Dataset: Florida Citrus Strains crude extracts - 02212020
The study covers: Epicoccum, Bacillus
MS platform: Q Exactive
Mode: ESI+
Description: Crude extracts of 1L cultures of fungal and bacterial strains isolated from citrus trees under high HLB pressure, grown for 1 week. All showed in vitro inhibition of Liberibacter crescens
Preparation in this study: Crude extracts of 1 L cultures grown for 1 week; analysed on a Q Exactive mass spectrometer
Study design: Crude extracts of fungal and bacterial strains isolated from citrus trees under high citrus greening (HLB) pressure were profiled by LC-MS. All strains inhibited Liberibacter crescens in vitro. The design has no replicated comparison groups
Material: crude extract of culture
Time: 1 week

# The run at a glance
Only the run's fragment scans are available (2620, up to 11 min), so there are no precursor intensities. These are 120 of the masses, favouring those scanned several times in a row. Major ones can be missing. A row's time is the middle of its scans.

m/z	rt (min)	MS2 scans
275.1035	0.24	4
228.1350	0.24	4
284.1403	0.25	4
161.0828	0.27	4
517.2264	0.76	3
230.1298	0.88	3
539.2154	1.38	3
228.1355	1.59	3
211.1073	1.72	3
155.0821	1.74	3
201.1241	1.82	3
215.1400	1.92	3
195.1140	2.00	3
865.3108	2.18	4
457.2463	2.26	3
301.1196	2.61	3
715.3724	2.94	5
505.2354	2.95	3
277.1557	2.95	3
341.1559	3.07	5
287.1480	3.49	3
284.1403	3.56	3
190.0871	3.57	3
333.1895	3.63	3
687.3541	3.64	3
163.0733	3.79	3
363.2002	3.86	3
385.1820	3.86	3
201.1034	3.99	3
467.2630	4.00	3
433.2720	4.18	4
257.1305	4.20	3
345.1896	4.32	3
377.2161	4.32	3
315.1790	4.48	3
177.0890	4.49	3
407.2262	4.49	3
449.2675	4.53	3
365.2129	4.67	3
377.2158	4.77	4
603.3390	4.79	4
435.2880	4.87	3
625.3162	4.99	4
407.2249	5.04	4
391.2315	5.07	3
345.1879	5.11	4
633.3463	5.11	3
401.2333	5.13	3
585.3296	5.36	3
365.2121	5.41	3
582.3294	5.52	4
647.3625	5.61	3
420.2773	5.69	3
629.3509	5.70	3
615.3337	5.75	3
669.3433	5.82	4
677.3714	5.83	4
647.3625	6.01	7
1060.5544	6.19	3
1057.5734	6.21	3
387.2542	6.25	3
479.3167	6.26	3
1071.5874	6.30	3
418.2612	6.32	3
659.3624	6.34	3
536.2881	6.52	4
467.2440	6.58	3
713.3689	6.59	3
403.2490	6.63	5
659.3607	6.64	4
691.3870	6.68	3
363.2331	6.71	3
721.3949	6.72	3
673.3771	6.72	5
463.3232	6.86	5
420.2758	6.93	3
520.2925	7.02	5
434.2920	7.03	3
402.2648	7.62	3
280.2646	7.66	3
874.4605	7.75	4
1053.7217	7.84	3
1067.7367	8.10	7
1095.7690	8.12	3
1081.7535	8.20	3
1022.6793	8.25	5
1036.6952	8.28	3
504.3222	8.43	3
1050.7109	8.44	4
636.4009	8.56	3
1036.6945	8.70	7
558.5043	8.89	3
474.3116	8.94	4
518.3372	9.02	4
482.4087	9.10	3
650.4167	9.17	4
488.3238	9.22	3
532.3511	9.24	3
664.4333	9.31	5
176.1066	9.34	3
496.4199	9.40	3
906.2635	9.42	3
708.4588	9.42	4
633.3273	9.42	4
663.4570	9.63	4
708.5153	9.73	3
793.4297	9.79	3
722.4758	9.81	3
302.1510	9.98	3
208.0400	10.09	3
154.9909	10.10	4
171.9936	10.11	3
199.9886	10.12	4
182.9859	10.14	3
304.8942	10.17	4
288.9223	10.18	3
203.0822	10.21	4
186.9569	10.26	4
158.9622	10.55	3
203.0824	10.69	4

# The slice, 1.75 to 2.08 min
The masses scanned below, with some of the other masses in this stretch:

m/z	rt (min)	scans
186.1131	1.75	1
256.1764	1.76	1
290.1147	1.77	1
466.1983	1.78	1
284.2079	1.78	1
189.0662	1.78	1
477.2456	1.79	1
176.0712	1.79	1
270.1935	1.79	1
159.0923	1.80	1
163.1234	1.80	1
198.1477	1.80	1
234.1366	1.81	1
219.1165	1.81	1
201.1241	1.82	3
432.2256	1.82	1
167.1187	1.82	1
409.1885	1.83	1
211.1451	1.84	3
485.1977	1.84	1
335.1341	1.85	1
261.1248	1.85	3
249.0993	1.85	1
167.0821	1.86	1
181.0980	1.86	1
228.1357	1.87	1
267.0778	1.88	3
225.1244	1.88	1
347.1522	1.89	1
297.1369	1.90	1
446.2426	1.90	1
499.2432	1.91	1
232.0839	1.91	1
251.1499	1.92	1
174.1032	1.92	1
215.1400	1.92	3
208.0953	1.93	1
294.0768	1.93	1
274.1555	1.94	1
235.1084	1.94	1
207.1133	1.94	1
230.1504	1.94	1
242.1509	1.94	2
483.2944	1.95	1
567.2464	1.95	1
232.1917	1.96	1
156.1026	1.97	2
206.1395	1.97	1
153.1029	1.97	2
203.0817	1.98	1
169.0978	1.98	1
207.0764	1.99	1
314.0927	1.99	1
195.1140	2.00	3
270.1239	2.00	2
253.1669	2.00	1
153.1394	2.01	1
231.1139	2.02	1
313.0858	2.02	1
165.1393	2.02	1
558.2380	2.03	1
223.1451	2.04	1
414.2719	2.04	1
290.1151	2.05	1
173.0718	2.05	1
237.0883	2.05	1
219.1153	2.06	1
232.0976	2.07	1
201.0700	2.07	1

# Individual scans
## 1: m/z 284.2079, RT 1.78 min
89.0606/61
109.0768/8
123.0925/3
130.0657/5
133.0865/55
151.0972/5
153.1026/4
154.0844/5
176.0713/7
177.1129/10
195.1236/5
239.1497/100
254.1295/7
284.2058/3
[M+NH4]+ of C12H26O6; best candidate, uncertain: 3,6,9,12,15-Pentaoxaheptadecan-1-ol, CCOCCOCCOCCOCCOCCO. Likely class: Organooxygen compounds.
Ranked candidates for C12H26O6 [M+NH4]+:
3,6,9,12,15-Pentaoxaheptadecan-1-ol, CCOCCOCCOCCOCCOCCO (53%)
not listed (47%)
Assigned peaks:
89.0606 C4H9O2+
133.0865 C6H13O3+
151.0972 C6H15O4+
195.1236 C8H19O5+
239.1497 C10H23O6+
284.2058 C12H30NO6+ precursor

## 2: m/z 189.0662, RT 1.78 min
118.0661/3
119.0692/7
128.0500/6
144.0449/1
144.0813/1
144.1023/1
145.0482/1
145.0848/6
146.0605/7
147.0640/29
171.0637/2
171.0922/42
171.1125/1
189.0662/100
Neutral losses: HNCO to 146.0605. By mass alone: 128.0500 C9H6N+, 118.0661 C8H8N+. No confident formula. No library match.

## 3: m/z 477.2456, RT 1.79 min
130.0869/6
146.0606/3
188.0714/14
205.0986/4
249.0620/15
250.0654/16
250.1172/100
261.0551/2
Candidate ion formulas, none certain: C21H37N2O10+, score 0.62. If C21H37N2O10+: assigned product ions: 249.0620 C9H13O8+, 188.0714 C11H10NO2+, 130.0869 C6H12NO2+. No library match.

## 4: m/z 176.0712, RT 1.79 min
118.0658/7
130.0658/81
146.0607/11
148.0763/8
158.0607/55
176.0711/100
Ion C10H10NO2+, likely [M+H]+ of C10H9NO2; structure open.
Assigned peaks:
118.0658 C8H8N+
130.0658 C9H8N+
146.0607 C9H8NO+
148.0763 C9H10NO+
158.0607 C10H8NO+
176.0711 C10H10NO2+ precursor

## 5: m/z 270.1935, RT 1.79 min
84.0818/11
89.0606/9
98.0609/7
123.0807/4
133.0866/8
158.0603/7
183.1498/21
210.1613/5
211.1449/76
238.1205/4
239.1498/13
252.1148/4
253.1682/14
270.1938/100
Ion C12H24N5O2+, likely [M+H]+ of C12H23N5O2; structure open. Likely class: Carboxylic acids and derivatives.
Ranked candidates for C12H23N5O2 [M+H]+:
cyclo(L-Leu-Arg), CC(C)CC1NC(=O)C(CCCNC(=N)N)NC1=O (38%)
CCC(C)C1NC(=O)C(CCCNC(=N)N)NC1=O (in silico) (5%)
not listed (57%)
Assigned peaks:
84.0818 C5H10N+
98.0609 C5H8NO+
123.0807 C8H11O+
183.1498 C10H19N2O+
210.1613 C11H20N3O+
211.1449 C11H19N2O2+
270.1938 C12H24N5O2+ precursor

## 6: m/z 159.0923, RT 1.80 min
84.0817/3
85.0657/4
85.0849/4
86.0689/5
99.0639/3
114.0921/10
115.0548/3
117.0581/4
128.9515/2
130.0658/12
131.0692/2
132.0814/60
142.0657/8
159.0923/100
Composition C10H11N2+; not identified further.
Assigned peaks:
115.0548 C9H7+
130.0658 C9H8N+
132.0814 C9H10N+
142.0657 C10H8N+
159.0923 C10H11N2+ precursor

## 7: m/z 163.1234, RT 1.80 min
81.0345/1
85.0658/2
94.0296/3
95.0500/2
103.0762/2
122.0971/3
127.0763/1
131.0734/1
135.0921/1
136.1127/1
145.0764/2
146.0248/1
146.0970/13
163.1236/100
Ion C10H15N2+, likely [M+H]+ of C10H14N2; structure open.
Ranked candidates for C10H14N2 [M+H]+:
Anabasine, c1cncc(C2CCCCN2)c1 (16%)
not listed (84%)
Assigned peaks:
122.0971 C8H12N+
131.0734 C9H9N+•
135.0921 C8H11N2+
136.1127 C9H14N+
146.0970 C10H12N+
163.1236 C10H15N2+ precursor

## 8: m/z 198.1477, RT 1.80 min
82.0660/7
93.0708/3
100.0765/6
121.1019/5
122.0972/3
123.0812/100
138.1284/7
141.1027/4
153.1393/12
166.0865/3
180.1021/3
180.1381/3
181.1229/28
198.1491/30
By mass alone: 153.1393 C9H17N2+, 138.1284 C9H16N+, 123.0812 C8H11O+, 121.1019 C9H13+, 100.0765 C5H10NO+. No confident formula. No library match.

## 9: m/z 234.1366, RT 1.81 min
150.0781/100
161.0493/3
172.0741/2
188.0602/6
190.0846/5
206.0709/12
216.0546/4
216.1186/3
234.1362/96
Ion C11H16N5O+, likely [M+H]+ of C11H15N5O; structure open. Likely class: Imidazopyrimidines. This scan alone may not settle the call.
Ranked candidates for C11H15N5O [M+H]+:
2-methyl-4-[(9-methylpurin-6-yl)amino]but-2-en-1-ol, CC(=CCNc1ncnc2c1ncn2C)CO (29%)
2-methyl-4-[(7-methylpurin-6-yl)amino]but-2-en-1-ol, CC(=CCNc1ncnc2ncn(C)c12)CO (4%)
CC(=CCNc1ncn(C)c2ncnc1-2)CO (in silico) (4%)
not listed (63%)
Assigned peaks:
150.0781 C6H8N5+
234.1362 C11H16N5O+ precursor

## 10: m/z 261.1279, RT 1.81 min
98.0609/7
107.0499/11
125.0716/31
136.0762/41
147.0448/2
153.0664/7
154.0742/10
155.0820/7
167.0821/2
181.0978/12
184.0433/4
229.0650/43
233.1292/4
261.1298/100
By mass alone: 155.0820 C7H11N2O2+, 125.0716 C6H9N2O+, 98.0609 C5H8NO+. No confident formula. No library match.

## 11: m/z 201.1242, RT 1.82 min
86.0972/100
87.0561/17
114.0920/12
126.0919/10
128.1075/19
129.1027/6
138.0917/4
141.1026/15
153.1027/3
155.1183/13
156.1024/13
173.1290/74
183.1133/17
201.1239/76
Composition C9H17N2O3+; not identified further.
Assigned peaks:
86.0972 C5H12N+
87.0561 C3H7N2O+
114.0920 C6H12NO+
126.0919 C7H12NO+
128.1075 C7H14NO+
129.1027 C6H13N2O+
138.0917 C8H12NO+
141.1026 C7H13N2O+
155.1183 C8H15N2O+
156.1024 C8H14NO2+
173.1290 C8H17N2O2+
183.1133 C9H15N2O2+
201.1239 C9H17N2O3+ precursor

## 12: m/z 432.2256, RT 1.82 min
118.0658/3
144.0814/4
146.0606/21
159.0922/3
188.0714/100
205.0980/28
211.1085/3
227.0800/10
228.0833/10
[M+H]+ of C21H29N5O5; a weak lead is CC(C)CC(NC(=O)C(N)CC(N)=O)C(=O)NC(Cc1c[nH]c2ccccc12)C(=O)O or something close to it. Likely class: Polypeptides.
Ranked candidates for C21H29N5O5 [M+H]+:
CC(C)CC(NC(=O)C(N)CC(N)=O)C(=O)NC(Cc1c[nH]c2ccccc12)C(=O)O (23%)
CCC(C)C(NC(=O)C(N)CC(N)=O)C(=O)NC(Cc1c[nH]c2ccccc12)C(=O)O (7%)
not listed (70%)
Assigned peaks:
146.0606 C9H8NO+
188.0714 C11H10NO2+
205.0980 C11H13N2O2+

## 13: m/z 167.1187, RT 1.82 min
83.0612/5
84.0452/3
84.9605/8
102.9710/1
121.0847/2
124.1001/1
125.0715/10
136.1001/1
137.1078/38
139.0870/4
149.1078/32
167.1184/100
Composition C9H15N2O+; not identified further. Possibly formed in the source.
Assigned peaks:
83.0612 C4H7N2+
84.0452 C4H6NO+
125.0715 C6H9N2O+
137.1078 C8H13N2+
139.0870 C7H11N2O+
149.1078 C9H13N2+
167.1184 C9H15N2O+ precursor

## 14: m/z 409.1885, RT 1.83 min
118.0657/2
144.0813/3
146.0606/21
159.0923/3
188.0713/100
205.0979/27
Composition C22H25N4O4+; not identified further. Likely class: Indoles and derivatives.
Assigned peaks:
146.0606 C9H8NO+
188.0713 C11H10NO2+
205.0979 C11H13N2O2+

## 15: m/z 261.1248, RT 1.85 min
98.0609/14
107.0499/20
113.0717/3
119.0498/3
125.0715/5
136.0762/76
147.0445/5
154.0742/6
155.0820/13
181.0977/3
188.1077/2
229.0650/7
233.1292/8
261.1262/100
Tentative: cyclo(tyrosyl-prolyl) (C14H16N2O3, [M+H]+), c1cc(CC2NC(=O)C3CCCN3C2=O)ccc1O, or a close isomer.
Assigned peaks:
98.0609 C5H8NO+
107.0499 C7H7O+
113.0717 C5H9N2O+
119.0498 C8H7O+
136.0762 C8H10NO+
147.0445 C9H7O2+
155.0820 C7H11N2O2+
188.1077 C12H14NO+
233.1292 C13H17N2O2+
261.1262 C14H17N2O3+ precursor

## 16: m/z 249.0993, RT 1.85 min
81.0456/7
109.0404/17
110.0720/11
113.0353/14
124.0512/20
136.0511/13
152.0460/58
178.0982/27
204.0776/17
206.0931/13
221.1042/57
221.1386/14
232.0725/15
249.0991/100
Composition C11H13N4O3+; not identified further.
Assigned peaks:
81.0456 C4H5N2+
109.0404 C5H5N2O+
110.0720 C5H8N3+
113.0353 C4H5N2O2+
124.0512 C5H6N3O+
136.0511 C6H6N3O+
152.0460 C6H6N3O2+
178.0982 C9H12N3O+
204.0776 C10H10N3O2+
206.0931 C10H12N3O2+
221.1042 C10H13N4O2+
232.0725 C11H10N3O3+
249.0991 C11H13N4O3+ precursor

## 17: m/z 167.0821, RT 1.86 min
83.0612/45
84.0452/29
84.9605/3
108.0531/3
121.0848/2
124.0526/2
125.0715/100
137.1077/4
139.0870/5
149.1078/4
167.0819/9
Composition C8H11N2O2+; not identified further.
Ranked candidates for C8H10N2O2 [M+H]+:
N-(5-acetyl-1H-pyrrol-3-yl)acetamide, CC(=O)Nc1c[nH]c(C(C)=O)c1 (8%)
1-(4-acetylpyrazin-1-yl)ethanone, CC(=O)N1C=CN(C(C)=O)C=C1 (7%)
not listed (85%)
Assigned peaks:
83.0612 C4H7N2+
84.0452 C4H6NO+
125.0715 C6H9N2O+
139.0870 C7H11N2O+
167.0819 C8H11N2O2+ precursor

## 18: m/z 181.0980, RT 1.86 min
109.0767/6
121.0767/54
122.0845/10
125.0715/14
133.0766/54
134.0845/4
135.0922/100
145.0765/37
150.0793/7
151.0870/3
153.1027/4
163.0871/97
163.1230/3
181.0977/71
Composition C9H13N2O2+; not identified further.
Assigned peaks:
109.0767 C6H9N2+
121.0767 C7H9N2+
122.0845 C7H10N2+•
125.0715 C6H9N2O+
133.0766 C8H9N2+
135.0922 C8H11N2+
145.0765 C9H9N2+
163.0871 C9H11N2O+
181.0977 C9H13N2O2+ precursor

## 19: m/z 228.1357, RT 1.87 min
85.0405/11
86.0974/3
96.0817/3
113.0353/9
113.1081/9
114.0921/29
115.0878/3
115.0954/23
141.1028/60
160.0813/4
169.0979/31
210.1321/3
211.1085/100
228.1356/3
Ion C10H18N3O3+, likely [M+H]+ of C10H17N3O3; structure open. Likely class: Carboxylic acids and derivatives.
Ranked candidates for C10H17N3O3 [M+H]+:
Cordycedipeptide A, CCC(C)C1NC(=O)C(CC(N)=O)NC1=O (30%)
CC(C)CC1NC(=O)C(CC(N)=O)NC1=O (20%)
not listed (50%)
Assigned peaks:
85.0405 C3H5N2O+
113.0353 C4H5N2O2+
113.1081 C6H13N2+
114.0921 C6H12NO+
141.1028 C7H13N2O+
169.0979 C8H13N2O2+
211.1085 C10H15N2O3+
228.1356 C10H18N3O3+ precursor

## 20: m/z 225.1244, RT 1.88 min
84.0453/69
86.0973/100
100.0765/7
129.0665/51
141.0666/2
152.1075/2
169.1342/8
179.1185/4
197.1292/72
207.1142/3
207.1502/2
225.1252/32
Composition C11H17N2O3+; not identified further.
Assigned peaks:
84.0453 C4H6NO+
86.0973 C5H12N+
100.0765 C5H10NO+
129.0665 C5H9N2O2+
169.1342 C9H17N2O+
179.1185 C10H15N2O+
197.1292 C10H17N2O2+
225.1252 C11H17N2O3+ precursor

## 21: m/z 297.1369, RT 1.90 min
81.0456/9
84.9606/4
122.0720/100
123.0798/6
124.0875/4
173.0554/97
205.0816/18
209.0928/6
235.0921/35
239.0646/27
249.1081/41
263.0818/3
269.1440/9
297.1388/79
By mass alone: 122.0720 C6H8N3+, 81.0456 C4H5N2+. No confident formula. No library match.

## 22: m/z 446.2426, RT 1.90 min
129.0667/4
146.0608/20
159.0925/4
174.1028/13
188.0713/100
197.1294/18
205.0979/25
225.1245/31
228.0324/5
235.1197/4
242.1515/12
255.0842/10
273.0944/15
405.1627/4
Ion C22H32N5O5+, likely [M+H]+ of C22H31N5O5; structure open.
Ranked candidates for C22H31N5O5 [M+H]+:
CC(C)CC(NC(=O)C(N)CCC(N)=O)C(=O)NC(Cc1c[nH]c2ccccc12)C(=O)O (25%)
CCC(C)C(NC(=O)C(N)CCC(N)=O)C(=O)NC(Cc1c[nH]c2ccccc12)C(=O)O (6%)
CC(C)CC(N)C(=O)NC(CCC(N)=O)C(=O)NC(Cc1c[nH]c2ccccc12)C(=O)O (5%)
not listed (64%)
Assigned peaks:
129.0667 C5H9N2O2+
146.0608 C9H8NO+
174.1028 C10H12N3+
188.0713 C11H10NO2+
197.1294 C10H17N2O2+
205.0979 C11H13N2O2+
225.1245 C11H17N2O3+
235.1197 C11H15N4O2+
242.1515 C11H20N3O3+

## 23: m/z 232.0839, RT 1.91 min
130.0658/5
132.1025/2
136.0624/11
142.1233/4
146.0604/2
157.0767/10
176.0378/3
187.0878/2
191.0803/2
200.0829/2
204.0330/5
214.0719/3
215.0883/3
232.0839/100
Tentative composition C10H10N5O2+.

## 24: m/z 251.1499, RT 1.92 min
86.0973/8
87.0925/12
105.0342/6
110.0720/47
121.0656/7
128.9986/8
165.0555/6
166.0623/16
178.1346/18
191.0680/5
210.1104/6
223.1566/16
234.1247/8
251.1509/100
By mass alone: 110.0720 C5H8N3+, 87.0925 C4H11N2+, 86.0973 C5H12N+. No confident formula. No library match.

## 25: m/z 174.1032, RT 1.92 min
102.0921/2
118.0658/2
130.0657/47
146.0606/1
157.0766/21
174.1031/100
Ion C10H12N3+, likely [M+H]+ of C10H11N3; structure open.
Assigned peaks:
130.0657 C9H8N+
157.0766 C10H9N2+
174.1031 C10H12N3+ precursor

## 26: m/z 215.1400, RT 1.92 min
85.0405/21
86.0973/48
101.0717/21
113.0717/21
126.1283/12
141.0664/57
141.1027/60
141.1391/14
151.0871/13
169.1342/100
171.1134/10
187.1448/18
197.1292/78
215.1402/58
Ion C10H19N2O3+, likely [M+H]+ of C10H18N2O3; structure open.
Ranked candidates for C10H18N2O3 [M+H]+:
CC(C)CC1NC(=O)C(C(C)O)NC1=O (10%)
3-butan-2-yl-6-(1-hydroxyethyl)piperazine-2,5-dione, CCC(C)C1NC(=O)C(C(C)O)NC1=O (in silico) (5%)
not listed (85%)
Assigned peaks:
85.0405 C3H5N2O+
86.0973 C5H12N+
101.0717 C4H9N2O+
113.0717 C5H9N2O+
126.1283 C8H16N+
141.0664 C6H9N2O2+
141.1027 C7H13N2O+
141.1391 C8H17N2+
151.0871 C8H11N2O+
169.1342 C9H17N2O+
171.1134 C8H15N2O2+
187.1448 C9H19N2O2+
197.1292 C10H17N2O2+
215.1402 C10H19N2O3+ precursor

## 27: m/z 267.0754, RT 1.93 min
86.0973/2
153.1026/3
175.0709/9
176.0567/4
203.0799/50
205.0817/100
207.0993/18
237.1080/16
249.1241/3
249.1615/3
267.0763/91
Tentative composition C13H12N2NaO3+. Another ion of the same compound would help confirm this.

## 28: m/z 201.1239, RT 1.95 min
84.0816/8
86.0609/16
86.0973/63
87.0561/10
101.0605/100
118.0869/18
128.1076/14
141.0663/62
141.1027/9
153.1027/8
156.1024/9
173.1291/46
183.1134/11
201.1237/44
Tentative composition C9H17N2O3+. Another ion of the same compound would help confirm this.
Assigned peaks:
84.0816 C5H10N+
86.0609 C4H8NO+
86.0973 C5H12N+
87.0561 C3H7N2O+
101.0605 C5H9O2+
118.0869 C5H12NO2+
128.1076 C7H14NO+
141.0663 C6H9N2O2+
141.1027 C7H13N2O+
153.1027 C8H13N2O+
156.1024 C8H14NO2+
173.1291 C8H17N2O2+
183.1134 C9H15N2O2+
201.1237 C9H17N2O3+ precursor

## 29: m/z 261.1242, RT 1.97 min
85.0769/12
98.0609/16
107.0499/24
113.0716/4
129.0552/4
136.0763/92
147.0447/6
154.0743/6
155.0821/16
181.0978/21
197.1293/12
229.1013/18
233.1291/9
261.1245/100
C14H16N2O3, [M+H]+: cyclo(tyrosyl-prolyl) or an isomer (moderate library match). O=C1NC(Cc2ccc(O)cc2)C(=O)N2CCCC12. Class: Carboxylic acids and derivatives.
Assigned peaks:
98.0609 C5H8NO+
107.0499 C7H7O+
113.0716 C5H9N2O+
136.0763 C8H10NO+
147.0447 C9H7O2+
155.0821 C7H11N2O2+
233.1291 C13H17N2O2+
261.1245 C14H17N2O3+ precursor

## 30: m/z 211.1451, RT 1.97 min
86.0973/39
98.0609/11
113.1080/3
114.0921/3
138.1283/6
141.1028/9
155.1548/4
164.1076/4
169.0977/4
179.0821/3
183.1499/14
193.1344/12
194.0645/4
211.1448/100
Composition C11H19N2O2+; not identified further.
Assigned peaks:
86.0973 C5H12N+
98.0609 C5H8NO+
113.1080 C6H13N2+
114.0921 C6H12NO+
138.1283 C9H16N+
141.1028 C7H13N2O+
155.1548 C9H19N2+
164.1076 C10H14NO+
169.0977 C8H13N2O2+
183.1499 C10H19N2O+
193.1344 C11H17N2O+
211.1448 C11H19N2O2+ precursor

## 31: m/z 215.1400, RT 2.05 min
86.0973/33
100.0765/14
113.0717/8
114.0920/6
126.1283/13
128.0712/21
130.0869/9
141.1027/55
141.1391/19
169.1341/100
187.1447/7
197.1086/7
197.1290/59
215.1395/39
Ion C10H19N2O3+, likely [M+H]+ of C10H18N2O3; structure open.
Ranked candidates for C10H18N2O3 [M+H]+:
CC(C)CC1NC(=O)C(C(C)O)NC1=O (18%)
3-butan-2-yl-6-(1-hydroxyethyl)piperazine-2,5-dione, CCC(C)C1NC(=O)C(C(C)O)NC1=O (in silico) (10%)
CC(C)CC1NC(C(C)C(=O)O)NC1=O (3%)
not listed (69%)
Assigned peaks:
86.0973 C5H12N+
100.0765 C5H10NO+
113.0717 C5H9N2O+
114.0920 C6H12NO+
126.1283 C8H16N+
128.0712 C6H10NO2+
130.0869 C6H12NO2+
141.1027 C7H13N2O+
141.1391 C8H17N2+
169.1341 C9H17N2O+
187.1447 C9H19N2O2+
197.1290 C10H17N2O2+
215.1395 C10H19N2O3+ precursor

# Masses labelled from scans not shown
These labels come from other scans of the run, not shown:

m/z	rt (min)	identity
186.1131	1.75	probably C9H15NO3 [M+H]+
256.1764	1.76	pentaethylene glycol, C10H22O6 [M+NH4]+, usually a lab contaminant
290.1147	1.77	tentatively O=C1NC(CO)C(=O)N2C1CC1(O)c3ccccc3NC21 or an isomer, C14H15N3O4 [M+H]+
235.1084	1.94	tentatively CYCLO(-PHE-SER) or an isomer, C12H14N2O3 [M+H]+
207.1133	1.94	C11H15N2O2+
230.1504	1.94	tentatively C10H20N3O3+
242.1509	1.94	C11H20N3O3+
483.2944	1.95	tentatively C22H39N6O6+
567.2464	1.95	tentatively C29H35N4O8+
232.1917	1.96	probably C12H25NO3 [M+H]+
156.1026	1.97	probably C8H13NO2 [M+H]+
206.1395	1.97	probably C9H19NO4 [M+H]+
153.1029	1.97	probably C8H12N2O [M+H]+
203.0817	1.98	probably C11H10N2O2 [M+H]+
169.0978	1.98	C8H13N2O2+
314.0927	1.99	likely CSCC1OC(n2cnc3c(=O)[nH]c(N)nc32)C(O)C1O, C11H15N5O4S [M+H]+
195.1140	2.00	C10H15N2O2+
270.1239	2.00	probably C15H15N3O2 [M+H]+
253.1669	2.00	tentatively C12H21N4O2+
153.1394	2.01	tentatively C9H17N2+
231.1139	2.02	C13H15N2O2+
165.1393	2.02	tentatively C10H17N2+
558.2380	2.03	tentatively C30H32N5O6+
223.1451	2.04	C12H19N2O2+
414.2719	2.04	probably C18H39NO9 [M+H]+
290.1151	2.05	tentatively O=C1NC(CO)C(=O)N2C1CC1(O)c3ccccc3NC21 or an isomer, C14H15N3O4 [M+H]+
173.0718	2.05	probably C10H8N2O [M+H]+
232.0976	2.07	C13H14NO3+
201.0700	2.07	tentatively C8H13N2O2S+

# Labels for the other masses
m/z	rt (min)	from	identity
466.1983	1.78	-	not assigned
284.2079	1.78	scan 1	tentatively 3,6,9,12,15-Pentaoxaheptadecan-1-ol, C12H26O6 [M+NH4]+, usually a lab contaminant
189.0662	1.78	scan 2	not assigned
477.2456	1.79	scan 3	not assigned
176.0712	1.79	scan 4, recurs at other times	probably C10H9NO2 [M+H]+ (perhaps background, or a peak's tail)
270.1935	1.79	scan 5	probably C12H23N5O2 [M+H]+
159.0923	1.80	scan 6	C10H11N2+
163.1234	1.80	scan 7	probably C10H14N2 [M+H]+
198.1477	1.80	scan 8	not assigned
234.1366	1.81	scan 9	probably C11H15N5O [M+H]+
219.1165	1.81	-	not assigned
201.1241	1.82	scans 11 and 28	C9H17N2O3+
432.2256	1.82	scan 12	tentatively CC(C)CC(NC(=O)C(N)CC(N)=O)C(=O)NC(Cc1c[nH]c2ccccc12)C(=O)O or an isomer, C21H29N5O5 [M+H]+
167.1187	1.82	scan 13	C9H15N2O+
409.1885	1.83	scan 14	C22H25N4O4+
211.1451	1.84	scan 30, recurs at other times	C11H19N2O2+ (perhaps background, or a peak's tail)
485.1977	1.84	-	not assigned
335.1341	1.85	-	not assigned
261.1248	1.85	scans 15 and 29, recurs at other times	tentatively cyclo(tyrosyl-prolyl) or an isomer, C14H16N2O3 [M+H]+ (perhaps background, or a peak's tail)
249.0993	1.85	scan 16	C11H13N4O3+
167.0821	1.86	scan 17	C8H11N2O2+
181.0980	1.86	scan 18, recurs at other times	C9H13N2O2+ (perhaps background, or a peak's tail)
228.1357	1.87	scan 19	probably C10H17N3O3 [M+H]+
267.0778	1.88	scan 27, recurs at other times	tentatively C13H12N2NaO3+ (perhaps background, or a peak's tail)
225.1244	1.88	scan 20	C11H17N2O3+
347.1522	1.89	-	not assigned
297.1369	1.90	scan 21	not assigned
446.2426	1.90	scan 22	probably C22H31N5O5 [M+H]+
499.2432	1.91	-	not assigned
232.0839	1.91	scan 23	tentatively C10H10N5O2+
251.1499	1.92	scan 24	not assigned
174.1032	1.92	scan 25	probably C10H11N3 [M+H]+
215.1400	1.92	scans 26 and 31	probably C10H18N2O3 [M+H]+
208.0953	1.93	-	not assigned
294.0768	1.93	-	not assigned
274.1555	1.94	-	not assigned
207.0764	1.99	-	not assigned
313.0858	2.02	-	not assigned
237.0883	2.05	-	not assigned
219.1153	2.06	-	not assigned